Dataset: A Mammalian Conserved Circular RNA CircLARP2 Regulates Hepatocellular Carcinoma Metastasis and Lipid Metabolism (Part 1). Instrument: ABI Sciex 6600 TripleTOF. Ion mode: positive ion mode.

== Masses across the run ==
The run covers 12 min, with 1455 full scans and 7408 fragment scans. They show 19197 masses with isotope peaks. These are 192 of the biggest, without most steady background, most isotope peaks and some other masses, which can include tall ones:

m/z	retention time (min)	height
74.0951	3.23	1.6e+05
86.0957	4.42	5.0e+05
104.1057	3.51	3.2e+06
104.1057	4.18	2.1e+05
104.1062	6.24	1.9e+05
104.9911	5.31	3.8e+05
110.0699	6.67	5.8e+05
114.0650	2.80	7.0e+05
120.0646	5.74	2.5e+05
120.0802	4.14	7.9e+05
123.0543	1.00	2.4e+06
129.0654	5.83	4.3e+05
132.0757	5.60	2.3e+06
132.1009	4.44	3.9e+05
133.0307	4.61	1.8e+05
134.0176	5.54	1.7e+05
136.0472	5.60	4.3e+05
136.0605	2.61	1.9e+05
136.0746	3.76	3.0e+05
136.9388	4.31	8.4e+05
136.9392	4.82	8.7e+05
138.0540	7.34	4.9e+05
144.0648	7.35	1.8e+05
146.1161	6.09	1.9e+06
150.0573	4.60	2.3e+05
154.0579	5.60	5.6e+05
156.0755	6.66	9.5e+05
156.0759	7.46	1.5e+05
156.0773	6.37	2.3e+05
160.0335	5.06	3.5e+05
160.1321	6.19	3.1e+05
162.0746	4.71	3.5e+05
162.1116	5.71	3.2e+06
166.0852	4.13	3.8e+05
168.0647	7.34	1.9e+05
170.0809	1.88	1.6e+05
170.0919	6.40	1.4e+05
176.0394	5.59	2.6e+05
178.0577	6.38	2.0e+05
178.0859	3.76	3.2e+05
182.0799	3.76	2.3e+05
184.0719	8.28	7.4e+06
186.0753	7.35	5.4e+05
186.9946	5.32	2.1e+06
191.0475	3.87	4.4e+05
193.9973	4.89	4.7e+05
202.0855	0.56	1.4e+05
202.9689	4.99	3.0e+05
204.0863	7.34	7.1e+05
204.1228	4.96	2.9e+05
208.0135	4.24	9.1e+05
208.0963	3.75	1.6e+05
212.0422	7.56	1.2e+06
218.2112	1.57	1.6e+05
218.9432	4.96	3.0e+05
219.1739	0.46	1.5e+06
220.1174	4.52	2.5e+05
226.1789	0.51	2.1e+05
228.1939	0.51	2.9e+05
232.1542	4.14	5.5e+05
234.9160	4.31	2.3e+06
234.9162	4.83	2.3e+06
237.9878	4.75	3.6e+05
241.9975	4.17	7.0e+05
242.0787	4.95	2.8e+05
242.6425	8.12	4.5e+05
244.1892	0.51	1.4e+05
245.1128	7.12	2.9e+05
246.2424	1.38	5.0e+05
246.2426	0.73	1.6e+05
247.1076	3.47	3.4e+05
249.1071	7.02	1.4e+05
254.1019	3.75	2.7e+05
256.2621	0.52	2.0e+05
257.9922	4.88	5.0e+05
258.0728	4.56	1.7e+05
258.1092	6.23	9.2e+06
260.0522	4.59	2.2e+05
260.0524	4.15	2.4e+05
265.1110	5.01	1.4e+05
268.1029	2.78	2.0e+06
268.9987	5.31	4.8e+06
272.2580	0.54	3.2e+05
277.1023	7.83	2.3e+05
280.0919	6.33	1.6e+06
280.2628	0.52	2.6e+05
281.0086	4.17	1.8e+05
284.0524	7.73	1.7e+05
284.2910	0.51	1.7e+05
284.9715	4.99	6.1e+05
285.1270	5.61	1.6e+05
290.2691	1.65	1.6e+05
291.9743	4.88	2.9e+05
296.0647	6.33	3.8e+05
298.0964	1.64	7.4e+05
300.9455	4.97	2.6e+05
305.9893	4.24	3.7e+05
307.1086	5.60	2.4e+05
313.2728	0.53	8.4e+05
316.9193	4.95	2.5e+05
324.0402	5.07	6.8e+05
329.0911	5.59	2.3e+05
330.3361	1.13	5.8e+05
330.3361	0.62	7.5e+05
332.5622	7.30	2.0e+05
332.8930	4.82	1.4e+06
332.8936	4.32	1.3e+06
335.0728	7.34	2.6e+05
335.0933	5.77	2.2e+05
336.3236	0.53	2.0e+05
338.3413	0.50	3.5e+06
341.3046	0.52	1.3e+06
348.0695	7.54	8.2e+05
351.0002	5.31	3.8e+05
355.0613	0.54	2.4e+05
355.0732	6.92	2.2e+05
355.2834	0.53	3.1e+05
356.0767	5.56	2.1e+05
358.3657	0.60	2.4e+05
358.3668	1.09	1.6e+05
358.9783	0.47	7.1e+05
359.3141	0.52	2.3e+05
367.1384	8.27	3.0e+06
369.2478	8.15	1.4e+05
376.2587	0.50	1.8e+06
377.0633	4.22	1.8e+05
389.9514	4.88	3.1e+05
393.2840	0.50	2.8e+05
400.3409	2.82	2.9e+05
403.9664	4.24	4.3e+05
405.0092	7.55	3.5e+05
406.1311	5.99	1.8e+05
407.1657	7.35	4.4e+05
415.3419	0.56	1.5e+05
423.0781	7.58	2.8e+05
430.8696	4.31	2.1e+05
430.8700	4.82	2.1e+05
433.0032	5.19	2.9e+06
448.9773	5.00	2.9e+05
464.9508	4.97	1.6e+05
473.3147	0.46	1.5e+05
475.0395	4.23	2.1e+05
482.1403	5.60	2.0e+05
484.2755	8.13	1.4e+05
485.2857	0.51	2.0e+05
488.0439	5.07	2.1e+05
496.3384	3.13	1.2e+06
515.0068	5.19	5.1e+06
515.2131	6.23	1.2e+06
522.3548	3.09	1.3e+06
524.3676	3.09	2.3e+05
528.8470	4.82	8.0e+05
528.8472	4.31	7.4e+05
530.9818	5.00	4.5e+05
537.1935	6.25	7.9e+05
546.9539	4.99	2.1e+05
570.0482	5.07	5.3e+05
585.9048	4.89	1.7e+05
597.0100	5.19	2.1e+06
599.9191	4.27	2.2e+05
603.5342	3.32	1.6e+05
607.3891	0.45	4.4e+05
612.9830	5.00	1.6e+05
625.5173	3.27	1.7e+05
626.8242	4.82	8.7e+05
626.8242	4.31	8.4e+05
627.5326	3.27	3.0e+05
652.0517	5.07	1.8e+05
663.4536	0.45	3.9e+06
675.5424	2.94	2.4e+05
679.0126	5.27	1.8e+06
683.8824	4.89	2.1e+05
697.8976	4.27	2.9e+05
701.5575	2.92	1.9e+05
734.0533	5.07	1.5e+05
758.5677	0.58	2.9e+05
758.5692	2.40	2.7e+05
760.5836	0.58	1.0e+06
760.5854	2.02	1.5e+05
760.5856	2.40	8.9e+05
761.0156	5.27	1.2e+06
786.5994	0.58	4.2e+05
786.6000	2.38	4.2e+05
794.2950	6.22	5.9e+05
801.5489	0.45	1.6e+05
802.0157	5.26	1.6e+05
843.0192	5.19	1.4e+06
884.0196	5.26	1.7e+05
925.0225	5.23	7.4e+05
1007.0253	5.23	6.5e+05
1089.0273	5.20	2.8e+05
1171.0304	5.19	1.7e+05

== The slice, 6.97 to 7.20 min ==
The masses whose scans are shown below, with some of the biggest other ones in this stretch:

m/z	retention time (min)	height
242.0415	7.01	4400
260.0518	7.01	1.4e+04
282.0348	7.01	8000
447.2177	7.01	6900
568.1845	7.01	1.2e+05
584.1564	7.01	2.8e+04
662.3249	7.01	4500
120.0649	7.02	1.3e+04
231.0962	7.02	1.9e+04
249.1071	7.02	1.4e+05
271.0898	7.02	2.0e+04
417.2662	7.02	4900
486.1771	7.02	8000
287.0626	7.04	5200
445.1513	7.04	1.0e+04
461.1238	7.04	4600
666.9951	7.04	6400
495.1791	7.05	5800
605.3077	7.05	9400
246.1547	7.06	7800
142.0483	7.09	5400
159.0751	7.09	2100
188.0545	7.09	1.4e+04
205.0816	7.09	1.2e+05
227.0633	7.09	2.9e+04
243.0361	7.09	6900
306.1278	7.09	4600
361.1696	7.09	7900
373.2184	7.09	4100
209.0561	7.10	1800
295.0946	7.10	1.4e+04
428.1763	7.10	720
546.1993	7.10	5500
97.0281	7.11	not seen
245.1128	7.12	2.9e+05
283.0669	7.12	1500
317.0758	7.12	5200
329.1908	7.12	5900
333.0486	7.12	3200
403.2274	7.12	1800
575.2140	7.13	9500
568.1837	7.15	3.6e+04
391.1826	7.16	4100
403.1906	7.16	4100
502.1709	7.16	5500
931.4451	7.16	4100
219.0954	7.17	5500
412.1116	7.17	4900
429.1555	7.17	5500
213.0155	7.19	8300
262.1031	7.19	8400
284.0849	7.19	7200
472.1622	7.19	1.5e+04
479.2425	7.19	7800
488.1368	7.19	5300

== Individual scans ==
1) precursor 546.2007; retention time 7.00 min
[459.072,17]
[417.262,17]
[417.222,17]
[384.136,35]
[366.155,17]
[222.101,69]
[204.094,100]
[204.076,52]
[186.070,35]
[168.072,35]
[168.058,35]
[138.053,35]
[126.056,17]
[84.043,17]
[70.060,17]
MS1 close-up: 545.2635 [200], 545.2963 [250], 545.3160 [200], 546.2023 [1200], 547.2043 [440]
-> The ion is C20H36NO16+. A better scan would help confirm this.

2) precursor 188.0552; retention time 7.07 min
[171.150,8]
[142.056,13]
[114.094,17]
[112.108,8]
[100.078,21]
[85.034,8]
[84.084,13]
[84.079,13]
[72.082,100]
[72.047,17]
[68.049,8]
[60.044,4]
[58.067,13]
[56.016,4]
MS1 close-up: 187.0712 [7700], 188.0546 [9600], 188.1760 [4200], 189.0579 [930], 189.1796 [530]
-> The ion is C7H10NO5+. Some main peaks are unassigned, so the spectrum may be mixed.

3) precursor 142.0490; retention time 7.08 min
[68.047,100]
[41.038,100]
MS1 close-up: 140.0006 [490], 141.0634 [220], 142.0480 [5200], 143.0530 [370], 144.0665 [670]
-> Best ion formula, uncertain: C6H8NO3+. May be an in-source fragment. Confidence 0.81.
Peak assignments:
  41.038 = C3H5+ loss of C3H3NO3

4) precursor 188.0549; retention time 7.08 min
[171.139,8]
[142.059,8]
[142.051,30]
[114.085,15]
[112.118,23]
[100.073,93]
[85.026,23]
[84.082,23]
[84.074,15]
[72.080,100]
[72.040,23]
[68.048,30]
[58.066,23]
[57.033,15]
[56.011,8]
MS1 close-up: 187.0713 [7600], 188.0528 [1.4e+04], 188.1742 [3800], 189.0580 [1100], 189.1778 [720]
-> The ion is C7H10NO5+.

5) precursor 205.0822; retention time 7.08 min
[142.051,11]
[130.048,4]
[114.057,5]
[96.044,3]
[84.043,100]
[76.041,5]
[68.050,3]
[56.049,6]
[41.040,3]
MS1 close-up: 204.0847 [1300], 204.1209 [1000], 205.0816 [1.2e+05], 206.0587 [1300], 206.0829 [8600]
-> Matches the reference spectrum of Glutamylglycine. Formula C7H12N2O5, ion [M+H]+, structure C(=O)(CCC(N)C(=O)O)NCC(=O)O.
Peak assignments:
  142.051 = C6H8NO3+ loss of CH5NO2
  96.044 = C5H6NO+ loss of C2H7NO4
  84.043 = C4H6NO+ loss of C3H7NO4
  68.050 = C4H6N+ loss of C3H7NO5
  56.049 = C3H6N+ loss of C4H7NO5
  41.040 = C3H5+ loss of C4H8N2O5

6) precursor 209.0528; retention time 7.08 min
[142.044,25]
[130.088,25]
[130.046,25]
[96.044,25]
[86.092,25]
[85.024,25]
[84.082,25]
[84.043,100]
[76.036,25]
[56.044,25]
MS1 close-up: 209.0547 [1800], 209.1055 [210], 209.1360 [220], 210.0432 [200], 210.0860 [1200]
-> Tentative formulas, best first: C7H10N2NaO4+ 0.10. By mass alone: 84.082 C5H10N+.

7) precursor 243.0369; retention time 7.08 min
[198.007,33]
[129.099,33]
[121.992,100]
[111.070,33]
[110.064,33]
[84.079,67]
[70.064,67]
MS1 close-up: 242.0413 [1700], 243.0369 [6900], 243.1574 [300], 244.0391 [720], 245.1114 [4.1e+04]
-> Comes out with scan 5, and the two masses fit one molecule, C7H12N2O5, as [M+H]+ there and [M+K]+ here. That would make the ion C7H12KN2O5+.

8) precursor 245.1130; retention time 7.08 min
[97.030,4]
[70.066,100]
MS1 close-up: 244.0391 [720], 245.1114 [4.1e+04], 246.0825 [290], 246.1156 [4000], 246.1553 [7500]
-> Tentatively Prolylglutamic acid, O=C(O)CCC(NC(=O)C1CCCN1)C(=O)O or a related isomer (C10H16N2O5, [M+H]+). Confidence 0.62.
Peak assignments:
  70.066 = C4H8N+ loss of C6H9NO5

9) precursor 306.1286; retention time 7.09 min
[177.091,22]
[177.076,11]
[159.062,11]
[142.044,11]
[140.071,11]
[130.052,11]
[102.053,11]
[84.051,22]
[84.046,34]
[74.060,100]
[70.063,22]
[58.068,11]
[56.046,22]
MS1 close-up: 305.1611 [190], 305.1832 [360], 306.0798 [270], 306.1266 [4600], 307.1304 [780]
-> Best ion formula, uncertain: C11H20N3O7+. Confidence 0.75.
Candidates for C11H19N3O7 [M+H]+, with the chance of each:
  8% Glu-Thr-Gly, CC(O)C(NC(=O)C(N)CCC(=O)O)C(=O)NCC(=O)O
  6% gamma-Glu-Thr-Gly, CC(O)C(NC(=O)CCC(N)C(=O)O)C(=O)NCC(=O)O
  86% other
Peak assignments:
  177.076 = C7H13O5+ loss of C4H7N3O2
  140.071 = C7H10NO2+ loss of C4H10N2O5
  84.046 = C4H6NO+
  74.060 = C3H8NO+

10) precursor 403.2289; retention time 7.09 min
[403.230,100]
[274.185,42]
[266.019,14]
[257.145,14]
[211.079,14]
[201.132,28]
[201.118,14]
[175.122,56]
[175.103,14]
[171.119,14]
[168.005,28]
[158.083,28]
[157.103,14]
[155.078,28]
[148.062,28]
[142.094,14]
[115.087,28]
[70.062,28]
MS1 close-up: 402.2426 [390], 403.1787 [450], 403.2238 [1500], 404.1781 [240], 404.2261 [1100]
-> Neutral losses: C5H7NO3 to 274.185. By mass alone: 115.087 C5H11N2O+.

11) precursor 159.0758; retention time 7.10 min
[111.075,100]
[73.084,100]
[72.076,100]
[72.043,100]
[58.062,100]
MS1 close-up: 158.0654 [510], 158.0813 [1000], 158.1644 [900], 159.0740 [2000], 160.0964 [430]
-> Best ion formula, uncertain: C6H11N2O3+. Some main peaks are unassigned, so the spectrum may be mixed.

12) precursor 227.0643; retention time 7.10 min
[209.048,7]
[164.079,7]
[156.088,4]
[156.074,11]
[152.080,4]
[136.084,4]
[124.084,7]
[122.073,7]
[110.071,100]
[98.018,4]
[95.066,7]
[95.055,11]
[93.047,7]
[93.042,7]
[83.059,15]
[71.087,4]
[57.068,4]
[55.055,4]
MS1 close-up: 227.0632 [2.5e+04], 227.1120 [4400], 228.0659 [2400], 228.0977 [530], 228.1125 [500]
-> Comes out with scan 5, and together they fit one molecule, C7H12N2O5, as [M+H]+ there and [M+Na]+ here. Likely Glutamylglycine, NC(CCC(=O)NCC(=O)O)C(=O)O (C7H12N2O5, [M+Na]+). Another ion of the same compound would help confirm this. Confidence 0.73.
Peak assignments:
  93.042 = C3H6N2Na+ loss of C4H6O5

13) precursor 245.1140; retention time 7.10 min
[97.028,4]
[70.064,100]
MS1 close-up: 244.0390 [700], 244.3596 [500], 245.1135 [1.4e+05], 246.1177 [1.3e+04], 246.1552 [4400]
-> Tentatively Prolylglutamic acid, O=C(O)CCC(NC(=O)C1CCCN1)C(=O)O or a related isomer (C10H16N2O5, [M+H]+). Confidence 0.62.
Peak assignments:
  97.028 = C5H5O2+ loss of C5H12N2O3
  70.064 = C4H8N+ loss of C6H9NO5

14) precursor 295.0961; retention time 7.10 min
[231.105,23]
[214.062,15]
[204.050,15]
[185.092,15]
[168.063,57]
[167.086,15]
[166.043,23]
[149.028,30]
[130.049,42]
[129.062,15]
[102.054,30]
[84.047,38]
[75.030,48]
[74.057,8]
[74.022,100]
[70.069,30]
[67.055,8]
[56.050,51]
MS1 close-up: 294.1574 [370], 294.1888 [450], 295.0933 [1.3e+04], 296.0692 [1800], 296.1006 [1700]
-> C10H19N2O6S+; most likely C10H18N2O6S as [M+H]+. No structure assigned. Confidence 0.77.
Peak assignments:
  204.050 = C7H10NO6+ loss of C3H9NS
  185.092 = C8H13N2O3+ loss of C2H6O3S
  149.028 = C5H9O3S+ loss of C5H10N2O3
  130.049 = C5H8NO3+ loss of C5H11NO3S
  102.054 = C4H8NO2+ loss of C6H11NO4S
  67.055 = C5H7+
  56.050 = C3H6N+

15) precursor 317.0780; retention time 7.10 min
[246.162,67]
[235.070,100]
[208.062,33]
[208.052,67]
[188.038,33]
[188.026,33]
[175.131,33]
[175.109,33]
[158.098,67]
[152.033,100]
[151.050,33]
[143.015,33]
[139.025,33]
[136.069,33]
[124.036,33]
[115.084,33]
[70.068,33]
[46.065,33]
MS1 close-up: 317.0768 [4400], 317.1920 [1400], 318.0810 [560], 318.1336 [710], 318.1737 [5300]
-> Comes out with scan 14, and together they fit one molecule, C10H18N2O6S, as [M+H]+ there and [M+Na]+ here. That would make the ion C10H18N2NaO6S+.
Peak assignments:
  208.062 = C7H14NO4S+ loss of C3H4NNaO2
  188.038 = C7H10NO3S+ loss of C3H8NNaO3
  143.015 = C6H7O2S+ loss of C4H11N2NaO4
  124.036 = C4H7NNaO2+ loss of C6H11NO4S
  46.065 = C2H8N+

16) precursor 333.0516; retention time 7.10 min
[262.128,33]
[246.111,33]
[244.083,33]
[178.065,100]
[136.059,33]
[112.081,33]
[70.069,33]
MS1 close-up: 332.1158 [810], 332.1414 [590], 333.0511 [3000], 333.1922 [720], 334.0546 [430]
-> Appears at about the same time as scan 14, and together they fit one molecule, C10H18N2O6S, as [M+H]+ there and [M+K]+ here. The ion is then C10H18KN2O6S+.

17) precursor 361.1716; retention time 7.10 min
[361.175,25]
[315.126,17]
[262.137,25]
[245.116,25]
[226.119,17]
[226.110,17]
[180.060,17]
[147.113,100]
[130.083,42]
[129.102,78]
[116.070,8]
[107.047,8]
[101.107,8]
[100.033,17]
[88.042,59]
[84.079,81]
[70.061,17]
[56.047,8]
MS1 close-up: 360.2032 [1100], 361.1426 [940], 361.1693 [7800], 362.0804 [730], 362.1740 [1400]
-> Best ion formula, uncertain: C14H25N4O7+. This spectrum alone may not be enough to confirm it. Confidence 0.55.
Candidates for C14H24N4O7 [M+H]+, with the chance of each:
  19% Val-Asn-Glu, CC(C)C(N)C(=O)NC(CC(N)=O)C(=O)NC(CCC(=O)O)C(=O)O
  81% other
Peak assignments:
  262.137 = C10H20N3O5+ loss of C4H5NO2
  226.119 = C10H16N3O3+ loss of C4H9NO4
  180.060 = C4H10N3O5+ loss of C10H15NO2
  147.113 = C6H15N2O2+
  129.102 = C6H13N2O+
  116.070 = C5H10NO2+
  101.107 = C5H13N2+

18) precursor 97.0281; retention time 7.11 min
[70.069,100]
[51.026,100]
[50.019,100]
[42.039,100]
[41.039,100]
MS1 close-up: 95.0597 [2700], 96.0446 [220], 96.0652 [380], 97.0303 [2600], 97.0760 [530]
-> The ion is C5H5O2+. May be an in-source fragment. Some main peaks are unassigned, so the spectrum may be mixed.

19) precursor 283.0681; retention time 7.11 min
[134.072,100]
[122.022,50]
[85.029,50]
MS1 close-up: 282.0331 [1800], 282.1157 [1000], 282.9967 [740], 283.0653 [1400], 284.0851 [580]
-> Elutes with scan 8, and the two masses fit one molecule, C10H16N2O5, as [M+H]+ there and [M+K]+ here. Tentatively Prolylglutamic acid, O=C(O)CCC(NC(=O)C1CCCN1)C(=O)O or a related isomer (C10H16N2O5, [M+K]+). Another ion of the same compound would help confirm this. Confidence 0.56. The spectrum may be mixed.
Peak assignments:
  85.029 = C4H5O2+ loss of C6H11KN2O3

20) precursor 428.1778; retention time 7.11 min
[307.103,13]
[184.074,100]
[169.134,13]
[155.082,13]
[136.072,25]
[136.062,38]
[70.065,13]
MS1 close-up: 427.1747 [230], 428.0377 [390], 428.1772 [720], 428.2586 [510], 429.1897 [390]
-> Best ion formula, uncertain: C15H31N3O9P+. Another ion of the same compound would help confirm this. Confidence 0.52. The spectrum may be mixed.
Peak assignments:
  169.134 = C9H17N2O+
  136.072 = C3H10N3O3+
  70.065 = C4H8N+

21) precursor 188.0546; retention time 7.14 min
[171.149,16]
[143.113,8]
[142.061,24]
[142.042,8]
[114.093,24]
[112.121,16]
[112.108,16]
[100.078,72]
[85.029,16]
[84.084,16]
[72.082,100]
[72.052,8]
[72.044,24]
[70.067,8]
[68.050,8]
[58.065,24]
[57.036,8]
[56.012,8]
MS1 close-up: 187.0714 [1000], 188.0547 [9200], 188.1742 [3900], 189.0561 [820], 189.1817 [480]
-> The ion is C7H10NO5+. Some main peaks are unassigned, so the spectrum may be mixed.

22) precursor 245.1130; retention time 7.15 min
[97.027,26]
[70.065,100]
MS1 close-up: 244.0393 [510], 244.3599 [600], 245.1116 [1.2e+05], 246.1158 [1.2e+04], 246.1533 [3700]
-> C10H17N2O5+; most likely C10H16N2O5 as [M+H]+. No structure assigned. Confidence 0.96.
Candidates for C10H16N2O5 [M+H]+, with the chance of each:
  48% Prolylglutamic acid, O=C(O)CCC(NC(=O)C1CCCN1)C(=O)O
  52% other
Peak assignments:
  97.027 = C5H5O2+ loss of C5H12N2O3
  70.065 = C4H8N+ loss of C6H9NO5

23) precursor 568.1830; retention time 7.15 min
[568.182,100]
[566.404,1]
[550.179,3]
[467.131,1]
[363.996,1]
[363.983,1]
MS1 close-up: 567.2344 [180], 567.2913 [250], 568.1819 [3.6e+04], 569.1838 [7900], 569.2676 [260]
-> The ion is C20H35NNaO16+. Another ion of the same compound would help confirm this.

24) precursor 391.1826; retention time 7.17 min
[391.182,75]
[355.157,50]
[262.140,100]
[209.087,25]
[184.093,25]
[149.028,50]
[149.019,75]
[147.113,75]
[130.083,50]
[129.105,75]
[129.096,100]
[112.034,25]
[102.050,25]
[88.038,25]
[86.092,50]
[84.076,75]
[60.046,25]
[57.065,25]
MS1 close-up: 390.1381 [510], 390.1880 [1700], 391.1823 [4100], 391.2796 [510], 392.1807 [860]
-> Neutral losses: C5H7NO3 to 262.140. By mass alone: 88.038 C3H6NO2+.

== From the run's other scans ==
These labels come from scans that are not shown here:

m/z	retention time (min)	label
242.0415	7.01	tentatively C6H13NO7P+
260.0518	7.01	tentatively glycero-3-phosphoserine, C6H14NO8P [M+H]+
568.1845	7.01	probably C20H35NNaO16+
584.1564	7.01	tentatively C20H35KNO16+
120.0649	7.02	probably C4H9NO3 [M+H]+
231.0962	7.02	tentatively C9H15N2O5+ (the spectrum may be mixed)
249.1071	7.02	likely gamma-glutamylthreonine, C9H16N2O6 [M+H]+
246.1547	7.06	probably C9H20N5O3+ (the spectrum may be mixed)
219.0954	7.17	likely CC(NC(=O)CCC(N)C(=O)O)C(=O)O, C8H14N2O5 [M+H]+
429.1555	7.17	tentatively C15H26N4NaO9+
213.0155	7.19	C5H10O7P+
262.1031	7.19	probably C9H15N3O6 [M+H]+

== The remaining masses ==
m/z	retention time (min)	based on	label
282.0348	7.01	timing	probably [M+Na]+ of the molecule that gives 260.0518 (tentatively glycero-3-phosphoserine)
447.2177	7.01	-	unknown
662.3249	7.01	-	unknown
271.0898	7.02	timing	probably [M+Na]+ of the molecule that gives 249.1071 (likely gamma-glutamylthreonine)
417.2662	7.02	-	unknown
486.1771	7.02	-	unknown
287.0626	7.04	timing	probably [M+K]+ of the molecule that gives 249.1071 (likely gamma-glutamylthreonine)
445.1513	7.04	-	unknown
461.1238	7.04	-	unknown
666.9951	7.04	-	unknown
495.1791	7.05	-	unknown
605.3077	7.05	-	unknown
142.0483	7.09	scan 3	tentatively C6H8NO3+
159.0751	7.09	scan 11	tentatively C6H11N2O3+ (the spectrum may be mixed)
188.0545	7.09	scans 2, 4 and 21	probably C7H10NO5+ (the spectrum may be mixed)
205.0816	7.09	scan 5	putatively Glutamylglycine, C7H12N2O5 [M+H]+
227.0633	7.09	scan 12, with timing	probably [M+Na]+ of the molecule that gives 205.0816 (putatively Glutamylglycine)
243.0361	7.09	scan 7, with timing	probably [M+K]+ of the molecule that gives 205.0816 (putatively Glutamylglycine)
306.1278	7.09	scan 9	tentatively C11H20N3O7+
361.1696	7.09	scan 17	tentatively C14H25N4O7+
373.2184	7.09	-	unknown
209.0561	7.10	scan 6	unknown
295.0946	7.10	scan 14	probably C10H18N2O6S [M+H]+
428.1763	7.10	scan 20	tentatively C15H31N3O9P+ (the spectrum may be mixed)
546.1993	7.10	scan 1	probably C20H36NO16+
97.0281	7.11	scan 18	probably C5H5O2+ (the spectrum may be mixed) (not in the survey scan, so doubtful)
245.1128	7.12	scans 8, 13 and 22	tentatively Prolylglutamic acid or an isomer, C10H16N2O5 [M+H]+
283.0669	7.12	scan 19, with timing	probably [M+K]+ of the molecule that gives 245.1128 (tentatively Prolylglutamic acid or an isomer)
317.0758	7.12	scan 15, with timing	probably [M+Na]+ of the molecule that gives 295.0946 (C10H18N2O6S)
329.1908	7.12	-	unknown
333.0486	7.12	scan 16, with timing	probably [M+K]+ of the molecule that gives 295.0946 (C10H18N2O6S)
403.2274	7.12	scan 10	unknown
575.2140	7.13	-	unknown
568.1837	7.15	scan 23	probably C20H35NNaO16+
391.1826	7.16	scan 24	unknown
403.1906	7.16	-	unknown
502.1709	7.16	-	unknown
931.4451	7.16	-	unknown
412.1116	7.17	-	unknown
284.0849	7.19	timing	probably [M+Na]+ of the molecule that gives 262.1031 (C9H15N3O6)
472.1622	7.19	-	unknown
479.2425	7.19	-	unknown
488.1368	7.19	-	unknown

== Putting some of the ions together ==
- At 7.01 min, 2 masses probably come from one molecule, tentatively glycero-3-phosphoserine (C6H14NO8P): 260.0518 [M+H]+ and 282.0348 [M+Na]+.
- At 7.02 min, 3 masses probably come from one molecule, likely gamma-glutamylthreonine (C9H16N2O6): 249.1071 [M+H]+, 271.0898 [M+Na]+ and 287.0626 [M+K]+.
- At 7.09 min, 3 masses probably come from one molecule, putatively Glutamylglycine (C7H12N2O5): 205.0816 [M+H]+, 227.0633 [M+Na]+ and 243.0361 [M+K]+.
- At 7.10 min, 3 masses probably come from one molecule, C10H18N2O6S: 295.0946 [M+H]+, 317.0758 [M+Na]+ and 333.0486 [M+K]+.
- At 7.12 min, 2 masses probably come from one molecule, tentatively Prolylglutamic acid or an isomer (C10H16N2O5): 245.1128 [M+H]+ and 283.0669 [M+K]+.
- At 7.19 min, 2 masses probably come from one molecule, C9H15N3O6: 262.1031 [M+H]+ and 284.0849 [M+Na]+.